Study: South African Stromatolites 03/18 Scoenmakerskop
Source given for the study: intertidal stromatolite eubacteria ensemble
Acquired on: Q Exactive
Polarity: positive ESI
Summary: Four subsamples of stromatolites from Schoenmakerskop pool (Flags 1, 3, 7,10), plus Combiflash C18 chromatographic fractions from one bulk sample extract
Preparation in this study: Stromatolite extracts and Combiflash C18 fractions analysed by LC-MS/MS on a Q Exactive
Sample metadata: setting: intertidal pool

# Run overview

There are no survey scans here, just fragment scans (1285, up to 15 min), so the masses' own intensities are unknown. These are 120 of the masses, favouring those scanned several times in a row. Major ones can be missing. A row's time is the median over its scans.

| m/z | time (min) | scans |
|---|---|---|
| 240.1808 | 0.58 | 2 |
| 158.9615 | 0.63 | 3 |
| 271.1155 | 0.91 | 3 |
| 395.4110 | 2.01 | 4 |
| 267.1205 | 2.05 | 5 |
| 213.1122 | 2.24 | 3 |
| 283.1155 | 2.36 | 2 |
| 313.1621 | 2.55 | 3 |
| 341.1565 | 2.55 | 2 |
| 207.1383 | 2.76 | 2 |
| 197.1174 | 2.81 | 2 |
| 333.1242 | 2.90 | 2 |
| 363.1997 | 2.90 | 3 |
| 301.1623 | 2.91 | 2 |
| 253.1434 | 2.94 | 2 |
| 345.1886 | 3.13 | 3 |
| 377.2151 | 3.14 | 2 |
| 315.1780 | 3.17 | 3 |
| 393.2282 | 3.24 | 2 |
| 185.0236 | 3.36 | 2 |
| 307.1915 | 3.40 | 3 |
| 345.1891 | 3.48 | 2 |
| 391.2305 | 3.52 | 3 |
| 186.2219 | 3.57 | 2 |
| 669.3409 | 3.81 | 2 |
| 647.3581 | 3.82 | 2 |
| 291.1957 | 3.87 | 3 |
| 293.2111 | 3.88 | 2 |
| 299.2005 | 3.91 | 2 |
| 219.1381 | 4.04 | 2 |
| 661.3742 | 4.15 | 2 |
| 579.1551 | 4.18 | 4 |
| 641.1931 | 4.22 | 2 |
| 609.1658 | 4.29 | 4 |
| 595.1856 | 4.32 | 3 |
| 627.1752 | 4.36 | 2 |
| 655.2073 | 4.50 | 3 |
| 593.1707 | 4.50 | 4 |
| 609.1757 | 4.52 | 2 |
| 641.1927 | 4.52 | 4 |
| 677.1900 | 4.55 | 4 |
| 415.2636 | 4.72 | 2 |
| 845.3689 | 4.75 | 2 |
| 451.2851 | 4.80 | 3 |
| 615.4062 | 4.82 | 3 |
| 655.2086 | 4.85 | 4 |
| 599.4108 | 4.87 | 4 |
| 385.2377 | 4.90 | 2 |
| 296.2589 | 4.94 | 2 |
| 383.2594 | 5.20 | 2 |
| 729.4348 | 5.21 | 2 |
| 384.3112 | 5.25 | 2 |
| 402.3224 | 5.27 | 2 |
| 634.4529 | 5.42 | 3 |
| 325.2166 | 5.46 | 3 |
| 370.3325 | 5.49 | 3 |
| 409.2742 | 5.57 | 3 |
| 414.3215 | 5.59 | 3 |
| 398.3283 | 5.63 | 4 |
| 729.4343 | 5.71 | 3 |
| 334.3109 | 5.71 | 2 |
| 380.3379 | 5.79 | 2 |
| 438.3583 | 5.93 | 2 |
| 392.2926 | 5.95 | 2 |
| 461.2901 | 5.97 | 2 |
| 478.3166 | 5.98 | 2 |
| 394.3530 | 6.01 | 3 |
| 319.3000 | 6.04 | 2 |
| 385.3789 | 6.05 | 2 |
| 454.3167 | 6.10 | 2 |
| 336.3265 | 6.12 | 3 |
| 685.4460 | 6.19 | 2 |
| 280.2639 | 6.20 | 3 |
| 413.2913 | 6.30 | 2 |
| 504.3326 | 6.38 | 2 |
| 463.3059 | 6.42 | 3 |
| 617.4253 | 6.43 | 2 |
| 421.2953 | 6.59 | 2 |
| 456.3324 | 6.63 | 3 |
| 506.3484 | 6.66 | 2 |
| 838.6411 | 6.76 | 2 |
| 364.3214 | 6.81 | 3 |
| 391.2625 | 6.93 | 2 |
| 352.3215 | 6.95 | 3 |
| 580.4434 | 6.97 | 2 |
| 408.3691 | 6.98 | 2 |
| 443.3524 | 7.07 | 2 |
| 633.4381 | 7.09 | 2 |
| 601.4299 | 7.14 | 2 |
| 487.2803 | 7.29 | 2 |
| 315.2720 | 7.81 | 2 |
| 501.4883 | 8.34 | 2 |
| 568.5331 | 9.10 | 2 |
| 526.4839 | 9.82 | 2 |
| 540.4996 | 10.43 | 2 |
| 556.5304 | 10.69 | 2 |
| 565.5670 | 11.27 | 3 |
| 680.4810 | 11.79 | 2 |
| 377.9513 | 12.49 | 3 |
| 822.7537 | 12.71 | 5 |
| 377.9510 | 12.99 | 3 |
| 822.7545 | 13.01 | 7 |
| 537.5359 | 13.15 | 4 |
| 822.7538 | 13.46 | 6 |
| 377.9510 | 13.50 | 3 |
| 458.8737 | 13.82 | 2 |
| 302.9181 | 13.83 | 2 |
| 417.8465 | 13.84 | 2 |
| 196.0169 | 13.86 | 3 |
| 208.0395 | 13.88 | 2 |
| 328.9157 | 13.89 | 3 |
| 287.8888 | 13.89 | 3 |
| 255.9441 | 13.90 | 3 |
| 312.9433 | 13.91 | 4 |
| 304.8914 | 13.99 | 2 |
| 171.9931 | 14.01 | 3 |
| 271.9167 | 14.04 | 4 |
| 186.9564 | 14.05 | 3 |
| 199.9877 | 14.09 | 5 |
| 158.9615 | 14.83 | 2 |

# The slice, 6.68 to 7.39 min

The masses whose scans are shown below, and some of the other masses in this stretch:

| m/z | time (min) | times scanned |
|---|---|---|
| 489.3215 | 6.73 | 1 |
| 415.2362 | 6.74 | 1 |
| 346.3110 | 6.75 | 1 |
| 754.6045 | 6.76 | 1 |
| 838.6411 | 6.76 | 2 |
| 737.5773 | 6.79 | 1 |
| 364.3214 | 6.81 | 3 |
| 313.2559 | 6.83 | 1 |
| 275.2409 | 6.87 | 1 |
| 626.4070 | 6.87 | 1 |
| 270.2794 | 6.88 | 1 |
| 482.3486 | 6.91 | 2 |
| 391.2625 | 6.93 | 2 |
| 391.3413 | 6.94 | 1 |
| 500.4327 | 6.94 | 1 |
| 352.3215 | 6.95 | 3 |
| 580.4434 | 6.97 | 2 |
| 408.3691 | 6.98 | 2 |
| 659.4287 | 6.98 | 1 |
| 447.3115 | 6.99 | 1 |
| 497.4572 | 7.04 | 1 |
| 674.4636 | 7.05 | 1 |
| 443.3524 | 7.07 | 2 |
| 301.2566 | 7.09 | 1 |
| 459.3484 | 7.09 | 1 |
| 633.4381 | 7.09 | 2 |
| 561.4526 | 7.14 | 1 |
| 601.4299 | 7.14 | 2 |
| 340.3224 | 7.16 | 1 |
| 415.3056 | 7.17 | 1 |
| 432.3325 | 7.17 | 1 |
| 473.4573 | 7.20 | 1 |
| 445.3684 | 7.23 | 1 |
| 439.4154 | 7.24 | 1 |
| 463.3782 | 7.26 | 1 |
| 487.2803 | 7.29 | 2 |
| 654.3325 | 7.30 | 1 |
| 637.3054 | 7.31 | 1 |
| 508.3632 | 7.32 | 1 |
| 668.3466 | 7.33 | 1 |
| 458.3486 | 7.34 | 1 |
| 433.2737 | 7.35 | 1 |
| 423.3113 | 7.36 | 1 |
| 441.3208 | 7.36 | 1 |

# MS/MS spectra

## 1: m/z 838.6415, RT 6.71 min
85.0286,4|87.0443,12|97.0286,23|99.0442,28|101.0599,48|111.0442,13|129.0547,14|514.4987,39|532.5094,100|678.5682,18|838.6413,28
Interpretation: Low-mass fragments fit 129.0547 C6H9O3+, 111.0442 C6H7O2+, 101.0599 C5H9O2+, 99.0442 C5H7O2+, 97.0286 C5H5O2+, 87.0443 C4H7O2+.

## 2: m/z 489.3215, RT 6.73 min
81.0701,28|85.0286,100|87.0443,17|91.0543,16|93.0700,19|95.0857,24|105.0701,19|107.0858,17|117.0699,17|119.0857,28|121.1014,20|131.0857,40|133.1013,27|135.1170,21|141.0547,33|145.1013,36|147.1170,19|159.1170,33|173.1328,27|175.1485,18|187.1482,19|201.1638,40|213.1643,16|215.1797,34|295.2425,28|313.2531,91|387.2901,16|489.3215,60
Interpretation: Tentative composition C29H45O6+.
Assigned peaks: m/z 81.0701 C6H9+; m/z 85.0286 C4H5O2+; m/z 87.0443 C4H7O2+; m/z 91.0543 C7H7+; m/z 93.0700 C7H9+; m/z 95.0857 C7H11+; m/z 105.0701 C8H9+; m/z 107.0858 C8H11+; m/z 117.0699 C9H9+; m/z 119.0857 C9H11+; m/z 121.1014 C9H13+; m/z 131.0857 C10H11+; m/z 133.1013 C10H13+; m/z 135.1170 C10H15+; m/z 141.0547 C7H9O3+; m/z 145.1013 C11H13+; m/z 147.1170 C11H15+; m/z 159.1170 C12H15+; m/z 173.1328 C13H17+; m/z 175.1485 C13H19+; m/z 187.1482 C14H19+; m/z 201.1638 C15H21+; m/z 213.1643 C16H21+; m/z 215.1797 C16H23+; m/z 295.2425 C22H31+; m/z 313.2531 C22H33O+; m/z 387.2901 C25H39O3+; m/z 489.3215 C29H45O6+ (precursor)

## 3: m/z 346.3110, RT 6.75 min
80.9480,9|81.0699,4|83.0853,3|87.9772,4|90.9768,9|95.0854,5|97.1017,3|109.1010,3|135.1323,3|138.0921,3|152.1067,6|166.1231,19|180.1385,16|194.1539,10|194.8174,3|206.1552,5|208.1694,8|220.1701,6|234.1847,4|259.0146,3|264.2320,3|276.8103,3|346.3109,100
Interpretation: Tentative composition C23H40NO+.
Assigned peaks: m/z 81.0699 C6H9+; m/z 83.0853 C6H11+; m/z 95.0854 C7H11+; m/z 97.1017 C7H13+; m/z 109.1010 C8H13+; m/z 138.0921 C8H12NO+; m/z 152.1067 C9H14NO+; m/z 166.1231 C10H16NO+; m/z 180.1385 C11H18NO+; m/z 194.1539 C12H20NO+; m/z 206.1552 C13H20NO+; m/z 208.1694 C13H22NO+; m/z 220.1701 C14H22NO+; m/z 234.1847 C15H24NO+; m/z 264.2320 C17H30NO+ loss of C6H10; m/z 346.3109 C23H40NO+ (precursor)

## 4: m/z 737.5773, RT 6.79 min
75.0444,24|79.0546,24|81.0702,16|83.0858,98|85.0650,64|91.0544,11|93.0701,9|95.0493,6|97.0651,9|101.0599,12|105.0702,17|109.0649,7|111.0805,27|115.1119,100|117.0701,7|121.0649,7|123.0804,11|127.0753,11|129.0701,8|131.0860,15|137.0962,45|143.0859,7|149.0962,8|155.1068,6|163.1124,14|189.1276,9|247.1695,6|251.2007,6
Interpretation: Candidate ion formulas, none certain: C40H81O11+, score 0.79. The first would be C40H80O11 as [M+H]+. Assuming C40H81O11+: peaks explained: 251.2007 C16H27O2+, 247.1695 C16H23O2+, 189.1276 C13H17O+, 163.1124 C11H15O+, 155.1068 C9H15O2+, 149.0962 C10H13O+, 143.0859 C11H11+, 137.0962 C9H13O+, 131.0860 C10H11+, 129.0701 C10H9+, 127.0753 C7H11O2+, 123.0804 C8H11O+, 121.0649 C8H9O+, 117.0701 C9H9+, 115.1119 C7H15O+, 111.0805 C7H11O+, 109.0649 C7H9O+, 105.0702 C8H9+, 101.0599 C5H9O2+, 97.0651 C6H9O+, 95.0493 C6H7O+, 93.0701 C7H9+, 91.0544 C7H7+, 85.0650 C5H9O+, 83.0858 C6H11+, 81.0702 C6H9+, 79.0546 C6H7+, 75.0444 C3H7O2+.

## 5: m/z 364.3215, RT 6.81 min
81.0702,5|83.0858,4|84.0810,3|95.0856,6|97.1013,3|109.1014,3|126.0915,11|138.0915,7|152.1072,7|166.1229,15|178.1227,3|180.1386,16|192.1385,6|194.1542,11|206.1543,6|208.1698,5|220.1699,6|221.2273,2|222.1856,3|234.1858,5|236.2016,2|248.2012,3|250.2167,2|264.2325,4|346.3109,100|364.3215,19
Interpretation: The ion is C23H42NO2+.
Assigned peaks: m/z 81.0702 C6H9+; m/z 95.0856 C7H11+; m/z 126.0915 C7H12NO+; m/z 138.0915 C8H12NO+; m/z 152.1072 C9H14NO+; m/z 166.1229 C10H16NO+; m/z 180.1386 C11H18NO+; m/z 192.1385 C12H18NO+; m/z 194.1542 C12H20NO+; m/z 206.1543 C13H20NO+; m/z 208.1698 C13H22NO+; m/z 220.1699 C14H22NO+; m/z 234.1858 C15H24NO+; m/z 346.3109 C23H40NO+ loss of H2O; m/z 364.3215 C23H42NO2+ (precursor)

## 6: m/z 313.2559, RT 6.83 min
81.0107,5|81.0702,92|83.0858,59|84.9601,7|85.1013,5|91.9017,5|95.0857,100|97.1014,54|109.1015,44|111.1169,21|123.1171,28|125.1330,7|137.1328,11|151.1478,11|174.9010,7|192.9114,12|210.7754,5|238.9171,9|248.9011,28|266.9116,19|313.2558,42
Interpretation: Tentative composition C19H37OS+.
Assigned peaks: m/z 81.0702 C6H9+; m/z 83.0858 C6H11+; m/z 85.1013 C6H13+; m/z 95.0857 C7H11+; m/z 97.1014 C7H13+; m/z 109.1015 C8H13+; m/z 111.1169 C8H15+; m/z 123.1171 C9H15+; m/z 125.1330 C9H17+; m/z 137.1328 C10H17+; m/z 151.1478 C11H19+; m/z 313.2558 C19H37OS+ (precursor)

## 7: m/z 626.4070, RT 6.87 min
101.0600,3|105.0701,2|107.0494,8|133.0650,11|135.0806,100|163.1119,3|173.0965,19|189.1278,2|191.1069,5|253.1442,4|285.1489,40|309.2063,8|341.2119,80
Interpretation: Ion C37H56NO7+, likely [M+NH4]+ of C37H52O7; structure open. Likely class: Benzene and substituted derivatives.
Assigned peaks: m/z 107.0494 C7H7O+; m/z 133.0650 C9H9O+; m/z 135.0806 C9H11O+; m/z 173.0965 C12H13O+; m/z 191.1069 C12H15O2+; m/z 285.1489 C18H21O3+; m/z 309.2063 C18H29O4+; m/z 341.2119 C22H29O3+

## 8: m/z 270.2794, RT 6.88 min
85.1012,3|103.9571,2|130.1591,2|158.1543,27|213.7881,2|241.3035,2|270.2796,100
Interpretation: The ion is C17H36NO+.
Assigned peaks: m/z 85.1012 C6H13+; m/z 130.1591 C8H20N+; m/z 158.1543 C9H20NO+; m/z 270.2796 C17H36NO+ (precursor)
Structure candidates for C17H35NO [M+H]+, most likely first: 0.27 7-methyl-N-octyloctanamide, CCCCCCCCNC(=O)CCCCCC(C)C; 0.07 N-octylnonanamide, CCCCCCCCNC(=O)CCCCCCCC; 0.66 none of these

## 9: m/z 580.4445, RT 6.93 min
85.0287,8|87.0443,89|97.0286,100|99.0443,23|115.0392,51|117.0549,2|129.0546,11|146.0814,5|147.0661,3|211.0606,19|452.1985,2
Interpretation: Ion C30H62NO9+, likely [M+NH4]+ of C30H58O9; structure open.
Assigned peaks: m/z 85.0287 C4H5O2+; m/z 87.0443 C4H7O2+; m/z 97.0286 C5H5O2+; m/z 99.0443 C5H7O2+; m/z 115.0392 C5H7O3+; m/z 129.0546 C6H9O3+; m/z 211.0606 C10H11O5+

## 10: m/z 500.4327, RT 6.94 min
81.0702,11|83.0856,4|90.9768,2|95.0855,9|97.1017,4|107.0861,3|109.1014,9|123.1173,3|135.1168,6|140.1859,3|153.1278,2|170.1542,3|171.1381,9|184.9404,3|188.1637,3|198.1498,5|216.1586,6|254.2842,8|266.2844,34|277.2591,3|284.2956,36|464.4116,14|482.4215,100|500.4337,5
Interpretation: Tentatively the lipid Cer 29:1;O4 (C29H57NO5, [M+H]+).
Assigned peaks: m/z 81.0702 C6H9+; m/z 83.0856 C6H11+; m/z 95.0855 C7H11+; m/z 97.1017 C7H13+; m/z 109.1014 C8H13+; m/z 135.1168 C10H15+; m/z 171.1381 C10H19O2+; m/z 198.1498 C11H20NO2+; m/z 254.2842 C17H36N+; m/z 266.2844 C18H36N+; m/z 284.2956 C18H38NO+; m/z 464.4116 C29H54NO3+ loss of 2 H2O; m/z 482.4215 C29H56NO4+ loss of H2O; m/z 500.4337 C29H58NO5+ (precursor)

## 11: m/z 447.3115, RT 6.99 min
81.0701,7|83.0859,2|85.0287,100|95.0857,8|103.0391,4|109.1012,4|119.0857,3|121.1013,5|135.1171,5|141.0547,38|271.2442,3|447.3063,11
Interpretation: Precursor ion composition C27H43O5+; no structure assigned.
Assigned peaks: m/z 81.0701 C6H9+; m/z 85.0287 C4H5O2+; m/z 95.0857 C7H11+; m/z 109.1012 C8H13+; m/z 121.1013 C9H13+; m/z 135.1171 C10H15+; m/z 141.0547 C7H9O3+; m/z 447.3063 C27H43O5+ (precursor)

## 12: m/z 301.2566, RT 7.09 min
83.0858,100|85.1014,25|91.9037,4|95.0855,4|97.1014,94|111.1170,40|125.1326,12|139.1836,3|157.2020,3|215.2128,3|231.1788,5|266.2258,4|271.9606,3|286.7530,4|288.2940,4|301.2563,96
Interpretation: Low-mass fragments fit 125.1326 C9H17+, 111.1170 C8H15+, 97.1014 C7H13+, 85.1014 C6H13+, 83.0858 C6H11+. Candidate ion formulas, none certain: C18H37OS+, score 0.38.

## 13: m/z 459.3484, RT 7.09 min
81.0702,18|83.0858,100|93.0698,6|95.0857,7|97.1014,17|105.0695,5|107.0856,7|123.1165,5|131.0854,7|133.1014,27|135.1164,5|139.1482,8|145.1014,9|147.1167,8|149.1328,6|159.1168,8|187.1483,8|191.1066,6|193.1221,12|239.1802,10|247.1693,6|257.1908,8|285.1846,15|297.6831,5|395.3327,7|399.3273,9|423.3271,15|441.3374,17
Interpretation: Tentative composition C29H47O4+. Another ion of the same compound would help confirm this.
Assigned peaks: m/z 81.0702 C6H9+; m/z 83.0858 C6H11+; m/z 93.0698 C7H9+; m/z 95.0857 C7H11+; m/z 97.1014 C7H13+; m/z 105.0695 C8H9+; m/z 107.0856 C8H11+; m/z 123.1165 C9H15+; m/z 131.0854 C10H11+; m/z 133.1014 C10H13+; m/z 135.1164 C10H15+; m/z 139.1482 C10H19+; m/z 145.1014 C11H13+; m/z 147.1167 C11H15+; m/z 149.1328 C11H17+; m/z 159.1168 C12H15+; m/z 187.1483 C14H19+; m/z 191.1066 C12H15O2+; m/z 193.1221 C12H17O2+; m/z 239.1802 C18H23+; m/z 247.1693 C16H23O2+; m/z 257.1908 C18H25O+; m/z 285.1846 C19H25O2+; m/z 395.3327 C28H43O+ loss of CH2O2 + H2O; m/z 399.3273 C27H43O2+ loss of C2H4O2; m/z 423.3271 C29H43O2+ loss of 2 H2O; m/z 441.3374 C29H45O3+ loss of H2O

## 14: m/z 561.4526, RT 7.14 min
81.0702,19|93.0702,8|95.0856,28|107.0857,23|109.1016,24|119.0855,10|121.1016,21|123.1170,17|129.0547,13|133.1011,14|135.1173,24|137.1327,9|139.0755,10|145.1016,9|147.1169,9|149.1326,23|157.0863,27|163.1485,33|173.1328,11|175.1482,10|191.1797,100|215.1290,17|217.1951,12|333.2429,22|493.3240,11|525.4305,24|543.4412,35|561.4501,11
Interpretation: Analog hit: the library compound | CC(=O)OC(C)(C)C1CCC(C)(C2CCC3(C)C2CCC2C4(C)CCC(O)C(C)(C)C4CCC23C)O1 | [M+H]+ | delta +58.0419 | +C3H6O. Likely C35H60O5, observed as [M+H]+. The link is tentative.
Assigned peaks: m/z 81.0702 C6H9+; m/z 93.0702 C7H9+; m/z 95.0856 C7H11+; m/z 107.0857 C8H11+; m/z 109.1016 C8H13+; m/z 119.0855 C9H11+; m/z 121.1016 C9H13+; m/z 123.1170 C9H15+; m/z 133.1011 C10H13+; m/z 135.1173 C10H15+; m/z 137.1327 C10H17+; m/z 145.1016 C11H13+; m/z 147.1169 C11H15+; m/z 149.1326 C11H17+; m/z 163.1485 C12H19+; m/z 173.1328 C13H17+; m/z 175.1482 C13H19+; m/z 191.1797 C14H23+; m/z 217.1951 C16H25+; m/z 525.4305 C35H57O3+ loss of 2 H2O; m/z 543.4412 C35H59O4+ loss of H2O; m/z 561.4501 C35H61O5+ (precursor)

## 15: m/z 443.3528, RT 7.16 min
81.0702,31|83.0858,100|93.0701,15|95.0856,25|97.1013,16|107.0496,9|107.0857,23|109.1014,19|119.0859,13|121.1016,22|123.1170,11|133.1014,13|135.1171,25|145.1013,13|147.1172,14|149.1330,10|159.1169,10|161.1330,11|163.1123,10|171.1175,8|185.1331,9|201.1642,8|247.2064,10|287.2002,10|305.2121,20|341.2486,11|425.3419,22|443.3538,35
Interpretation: The ion is C29H47O3+.
Assigned peaks: m/z 81.0702 C6H9+; m/z 83.0858 C6H11+; m/z 93.0701 C7H9+; m/z 95.0856 C7H11+; m/z 97.1013 C7H13+; m/z 107.0496 C7H7O+; m/z 107.0857 C8H11+; m/z 109.1014 C8H13+; m/z 119.0859 C9H11+; m/z 121.1016 C9H13+; m/z 123.1170 C9H15+; m/z 133.1014 C10H13+; m/z 135.1171 C10H15+; m/z 145.1013 C11H13+; m/z 147.1172 C11H15+; m/z 149.1330 C11H17+; m/z 159.1169 C12H15+; m/z 161.1330 C12H17+; m/z 163.1123 C11H15O+; m/z 171.1175 C13H15+; m/z 185.1331 C14H17+; m/z 201.1642 C15H21+; m/z 247.2064 C17H27O+; m/z 287.2002 C19H27O2+; m/z 305.2121 C19H29O3+; m/z 341.2486 C23H33O2+; m/z 425.3419 C29H45O2+ loss of H2O; m/z 443.3538 C29H47O3+ (precursor)

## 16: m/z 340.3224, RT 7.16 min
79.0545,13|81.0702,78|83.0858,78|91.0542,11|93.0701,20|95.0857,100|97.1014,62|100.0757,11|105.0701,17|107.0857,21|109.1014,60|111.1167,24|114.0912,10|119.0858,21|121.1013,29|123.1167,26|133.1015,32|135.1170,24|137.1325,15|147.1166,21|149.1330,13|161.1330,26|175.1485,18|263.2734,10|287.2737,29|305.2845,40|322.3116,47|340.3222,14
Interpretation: The ion is C21H42NO2+.
Assigned peaks: m/z 79.0545 C6H7+; m/z 81.0702 C6H9+; m/z 83.0858 C6H11+; m/z 91.0542 C7H7+; m/z 93.0701 C7H9+; m/z 95.0857 C7H11+; m/z 97.1014 C7H13+; m/z 100.0757 C5H10NO+; m/z 105.0701 C8H9+; m/z 107.0857 C8H11+; m/z 109.1014 C8H13+; m/z 111.1167 C8H15+; m/z 114.0912 C6H12NO+; m/z 119.0858 C9H11+; m/z 121.1013 C9H13+; m/z 123.1167 C9H15+; m/z 133.1015 C10H13+; m/z 135.1170 C10H15+; m/z 137.1325 C10H17+; m/z 147.1166 C11H15+; m/z 149.1330 C11H17+; m/z 161.1330 C12H17+; m/z 175.1485 C13H19+; m/z 263.2734 C19H35+ loss of C2H7NO2; m/z 287.2737 C21H35+ loss of 2 H2O + NH3; m/z 305.2845 C21H37O+ loss of H2O + NH3; m/z 322.3116 C21H40NO+ loss of H2O; m/z 340.3222 C21H42NO2+ (precursor)

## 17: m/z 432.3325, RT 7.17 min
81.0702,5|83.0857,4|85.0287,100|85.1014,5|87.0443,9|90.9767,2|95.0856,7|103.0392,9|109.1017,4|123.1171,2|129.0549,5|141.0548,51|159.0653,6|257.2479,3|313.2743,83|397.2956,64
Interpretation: Tentative composition C23H46NO6+.
Assigned peaks: m/z 81.0702 C6H9+; m/z 83.0857 C6H11+; m/z 85.0287 C4H5O2+; m/z 85.1014 C6H13+; m/z 87.0443 C4H7O2+; m/z 95.0856 C7H11+; m/z 103.0392 C4H7O3+; m/z 129.0549 C6H9O3+; m/z 141.0548 C7H9O3+; m/z 159.0653 C7H11O4+; m/z 313.2743 C19H37O3+; m/z 397.2956 C23H41O5+ loss of H2O + NH3

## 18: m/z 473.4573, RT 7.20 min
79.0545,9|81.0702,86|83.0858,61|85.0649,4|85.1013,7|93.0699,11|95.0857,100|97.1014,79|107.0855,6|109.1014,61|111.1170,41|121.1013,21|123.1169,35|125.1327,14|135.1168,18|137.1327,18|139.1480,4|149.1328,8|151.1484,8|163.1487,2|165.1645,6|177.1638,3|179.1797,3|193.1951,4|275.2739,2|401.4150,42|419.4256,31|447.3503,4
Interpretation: Ion C29H61O4+, likely [M+H]+ of C29H60O4; structure open. Likely class: Fatty Acyls.
Assigned peaks: m/z 79.0545 C6H7+; m/z 81.0702 C6H9+; m/z 83.0858 C6H11+; m/z 85.1013 C6H13+; m/z 93.0699 C7H9+; m/z 95.0857 C7H11+; m/z 97.1014 C7H13+; m/z 107.0855 C8H11+; m/z 109.1014 C8H13+; m/z 111.1170 C8H15+; m/z 121.1013 C9H13+; m/z 123.1169 C9H15+; m/z 125.1327 C9H17+; m/z 135.1168 C10H15+; m/z 137.1327 C10H17+; m/z 139.1480 C10H19+; m/z 149.1328 C11H17+; m/z 151.1484 C11H19+; m/z 165.1645 C12H21+; m/z 401.4150 C29H53+; m/z 419.4256 C29H55O+ loss of 3 H2O

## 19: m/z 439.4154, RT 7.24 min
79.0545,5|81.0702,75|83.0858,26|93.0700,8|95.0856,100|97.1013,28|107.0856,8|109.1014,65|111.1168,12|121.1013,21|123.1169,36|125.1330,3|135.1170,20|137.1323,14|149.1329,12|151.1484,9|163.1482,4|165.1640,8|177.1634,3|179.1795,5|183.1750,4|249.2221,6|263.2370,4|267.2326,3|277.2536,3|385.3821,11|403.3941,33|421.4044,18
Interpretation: The ion is C28H55O3+.
Assigned peaks: m/z 79.0545 C6H7+; m/z 81.0702 C6H9+; m/z 83.0858 C6H11+; m/z 93.0700 C7H9+; m/z 95.0856 C7H11+; m/z 97.1013 C7H13+; m/z 107.0856 C8H11+; m/z 109.1014 C8H13+; m/z 111.1168 C8H15+; m/z 121.1013 C9H13+; m/z 123.1169 C9H15+; m/z 135.1170 C10H15+; m/z 137.1323 C10H17+; m/z 149.1329 C11H17+; m/z 151.1484 C11H19+; m/z 163.1482 C12H19+; m/z 165.1640 C12H21+; m/z 179.1795 C13H23+; m/z 385.3821 C28H49+ loss of 3 H2O; m/z 403.3941 C28H51O+ loss of 2 H2O; m/z 421.4044 C28H53O2+ loss of H2O

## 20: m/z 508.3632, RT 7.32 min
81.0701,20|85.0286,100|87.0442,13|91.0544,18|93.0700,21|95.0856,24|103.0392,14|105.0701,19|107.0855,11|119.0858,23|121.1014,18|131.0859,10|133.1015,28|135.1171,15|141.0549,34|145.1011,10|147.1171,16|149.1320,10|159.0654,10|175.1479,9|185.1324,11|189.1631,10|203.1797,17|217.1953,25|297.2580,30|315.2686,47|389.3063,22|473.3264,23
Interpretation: The ion is C29H50NO6+.
Assigned peaks: m/z 81.0701 C6H9+; m/z 85.0286 C4H5O2+; m/z 87.0442 C4H7O2+; m/z 91.0544 C7H7+; m/z 93.0700 C7H9+; m/z 95.0856 C7H11+; m/z 103.0392 C4H7O3+; m/z 105.0701 C8H9+; m/z 107.0855 C8H11+; m/z 119.0858 C9H11+; m/z 121.1014 C9H13+; m/z 131.0859 C10H11+; m/z 133.1015 C10H13+; m/z 135.1171 C10H15+; m/z 141.0549 C7H9O3+; m/z 145.1011 C11H13+; m/z 147.1171 C11H15+; m/z 149.1320 C11H17+; m/z 159.0654 C7H11O4+; m/z 175.1479 C13H19+; m/z 185.1324 C14H17+; m/z 189.1631 C14H21+; m/z 203.1797 C15H23+; m/z 217.1953 C16H25+; m/z 297.2580 C22H33+; m/z 315.2686 C22H35O+; m/z 389.3063 C25H41O3+; m/z 473.3264 C29H45O5+ loss of H2O + NH3

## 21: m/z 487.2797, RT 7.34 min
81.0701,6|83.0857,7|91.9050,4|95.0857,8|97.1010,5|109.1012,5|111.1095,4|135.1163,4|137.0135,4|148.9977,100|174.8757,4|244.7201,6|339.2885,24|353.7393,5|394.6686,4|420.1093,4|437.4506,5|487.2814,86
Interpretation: [M+Na]+ of C23H45O7P; a weak lead is CCCCCCCCC=CCCCCCCCC(=O)OCC(O)COP(=O)(O)OCC or something close to it.
Assigned peaks: m/z 81.0701 C6H9+; m/z 83.0857 C6H11+; m/z 95.0857 C7H11+; m/z 97.1010 C7H13+; m/z 109.1012 C8H13+; m/z 135.1163 C10H15+; m/z 148.9977 C2H7NaO4P+; m/z 487.2814 C23H45NaO7P+ (precursor)
Structure candidates for C23H45O7P [M+Na]+, most likely first: 0.44 CCCCCCCCC=CCCCCCCCC(=O)OCC(O)COP(=O)(O)OCC; 0.12 CCCCCCCCC=CCCCCCCCC(=O)OCC(O)COP(=O)(OC)OC; 0.03 CCCCCCCCC=CCCCCCCCC(=O)OC(CO)COP(=O)(O)OCC (in silico); 0.41 none of these

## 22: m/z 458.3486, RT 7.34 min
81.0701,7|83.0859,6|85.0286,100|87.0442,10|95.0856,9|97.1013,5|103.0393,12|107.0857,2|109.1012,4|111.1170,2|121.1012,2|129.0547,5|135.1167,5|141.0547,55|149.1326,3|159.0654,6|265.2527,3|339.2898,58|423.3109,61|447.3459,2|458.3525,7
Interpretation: Ion C25H48NO6+, likely [M+NH4]+ of C25H44O6; structure open. Likely class: Glycerolipids.
Assigned peaks: m/z 81.0701 C6H9+; m/z 83.0859 C6H11+; m/z 85.0286 C4H5O2+; m/z 87.0442 C4H7O2+; m/z 95.0856 C7H11+; m/z 97.1013 C7H13+; m/z 103.0393 C4H7O3+; m/z 109.1012 C8H13+; m/z 129.0547 C6H9O3+; m/z 135.1167 C10H15+; m/z 141.0547 C7H9O3+; m/z 159.0654 C7H11O4+; m/z 339.2898 C21H39O3+; m/z 423.3109 C25H43O5+ loss of H2O + NH3; m/z 458.3525 C25H48NO6+ (precursor)

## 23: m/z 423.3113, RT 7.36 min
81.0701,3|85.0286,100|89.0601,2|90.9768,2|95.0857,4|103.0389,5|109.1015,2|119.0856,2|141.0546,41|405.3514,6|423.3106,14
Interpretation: Appears at about the same time as scan 22, and the two masses fit one molecule, C25H44O6, as [M+NH4]+ there and [M+H-H2O]+ here. The ion is then C25H43O5+.
Assigned peaks: m/z 85.0286 C4H5O2+; m/z 95.0857 C7H11+; m/z 103.0389 C4H7O3+; m/z 141.0546 C7H9O3+; m/z 423.3106 C25H43O5+ (precursor)

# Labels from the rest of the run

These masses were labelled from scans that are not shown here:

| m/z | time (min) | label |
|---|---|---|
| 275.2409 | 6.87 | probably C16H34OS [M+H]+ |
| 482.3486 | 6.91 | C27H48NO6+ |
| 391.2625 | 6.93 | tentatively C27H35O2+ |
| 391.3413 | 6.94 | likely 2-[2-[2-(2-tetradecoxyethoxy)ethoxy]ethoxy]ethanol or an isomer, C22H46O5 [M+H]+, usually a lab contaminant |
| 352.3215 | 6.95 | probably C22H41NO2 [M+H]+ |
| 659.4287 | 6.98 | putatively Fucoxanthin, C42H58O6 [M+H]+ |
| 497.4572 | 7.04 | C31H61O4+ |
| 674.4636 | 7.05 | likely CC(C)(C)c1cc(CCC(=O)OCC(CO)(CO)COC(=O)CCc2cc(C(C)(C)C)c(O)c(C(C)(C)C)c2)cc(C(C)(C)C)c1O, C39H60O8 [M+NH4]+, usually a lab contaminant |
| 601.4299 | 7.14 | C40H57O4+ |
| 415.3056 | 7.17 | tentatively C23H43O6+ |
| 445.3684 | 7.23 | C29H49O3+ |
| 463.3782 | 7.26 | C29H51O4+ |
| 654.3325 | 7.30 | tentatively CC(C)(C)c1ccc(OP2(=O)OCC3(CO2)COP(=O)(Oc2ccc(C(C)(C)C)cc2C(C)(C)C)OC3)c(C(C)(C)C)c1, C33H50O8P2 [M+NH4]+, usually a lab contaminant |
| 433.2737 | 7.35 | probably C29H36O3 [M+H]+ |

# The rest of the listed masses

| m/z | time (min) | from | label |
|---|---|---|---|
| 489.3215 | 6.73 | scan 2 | tentatively C29H45O6+ |
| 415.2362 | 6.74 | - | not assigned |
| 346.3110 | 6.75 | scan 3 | tentatively C23H40NO+ |
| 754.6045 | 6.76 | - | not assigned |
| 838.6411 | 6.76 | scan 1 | not assigned |
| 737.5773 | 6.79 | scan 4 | not assigned |
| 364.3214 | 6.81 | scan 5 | C23H42NO2+ |
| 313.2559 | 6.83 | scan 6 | tentatively C19H37OS+ |
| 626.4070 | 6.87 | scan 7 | probably C37H52O7 [M+NH4]+ |
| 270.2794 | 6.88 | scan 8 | C17H36NO+ |
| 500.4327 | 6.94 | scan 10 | tentatively Cer 29:1;O4, C29H57NO5 [M+H]+ |
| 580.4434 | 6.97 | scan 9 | probably C30H58O9 [M+NH4]+ |
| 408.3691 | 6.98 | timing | probably [M+NH4]+ of the molecule that gives 391.3413 (C22H46O5), usually a lab contaminant |
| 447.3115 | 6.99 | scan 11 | C27H43O5+ |
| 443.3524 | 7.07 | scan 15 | C29H47O3+ |
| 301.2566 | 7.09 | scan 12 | not assigned |
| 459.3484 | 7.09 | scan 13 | tentatively C29H47O4+ |
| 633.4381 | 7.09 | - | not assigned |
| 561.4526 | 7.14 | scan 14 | probably C35H60O5 [M+H]+ |
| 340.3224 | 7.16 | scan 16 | C21H42NO2+ |
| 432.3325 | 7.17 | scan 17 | tentatively C23H46NO6+ |
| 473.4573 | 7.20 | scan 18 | probably C29H60O4 [M+H]+ |
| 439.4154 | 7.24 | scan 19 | C28H55O3+ |
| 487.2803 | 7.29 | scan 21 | tentatively CCCCCCCCC=CCCCCCCCC(=O)OCC(O)COP(=O)(O)OCC or an isomer, C23H45O7P [M+Na]+ |
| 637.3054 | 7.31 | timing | probably [M+H]+ of the molecule that gives 654.3325 (C33H50O8P2), usually a lab contaminant |
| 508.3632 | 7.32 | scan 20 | C29H50NO6+ |
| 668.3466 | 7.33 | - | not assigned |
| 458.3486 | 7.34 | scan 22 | probably C25H44O6 [M+NH4]+ |
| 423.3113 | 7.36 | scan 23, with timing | probably [M+H-H2O]+ of the molecule that gives 458.3486 (C25H44O6) |
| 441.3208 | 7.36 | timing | probably [M+H]+ of the molecule that gives 458.3486 (C25H44O6) |

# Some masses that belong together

- At 6.94 min, 2 masses probably come from one molecule, likely 2-[2-[2-(2-tetradecoxyethoxy)ethoxy]ethoxy]ethanol or an isomer (C22H46O5), usually a lab contaminant: 391.3413 [M+H]+ and 408.3691 [M+NH4]+.
- At 7.30 min, 2 masses probably come from one molecule, tentatively CC(C)(C)c1ccc(OP2(=O)OCC3(CO2)COP(=O)(Oc2ccc(C(C)(C)C)cc2C(C)(C)C)OC3)c(C(C)(C)C)c1 (C33H50O8P2), usually a lab contaminant: 654.3325 [M+NH4]+ and 637.3054 [M+H]+.
- At 7.34 min, 3 masses probably come from one molecule, C25H44O6: 458.3486 [M+NH4]+, 441.3208 [M+H]+ and 423.3113 [M+H-H2O]+.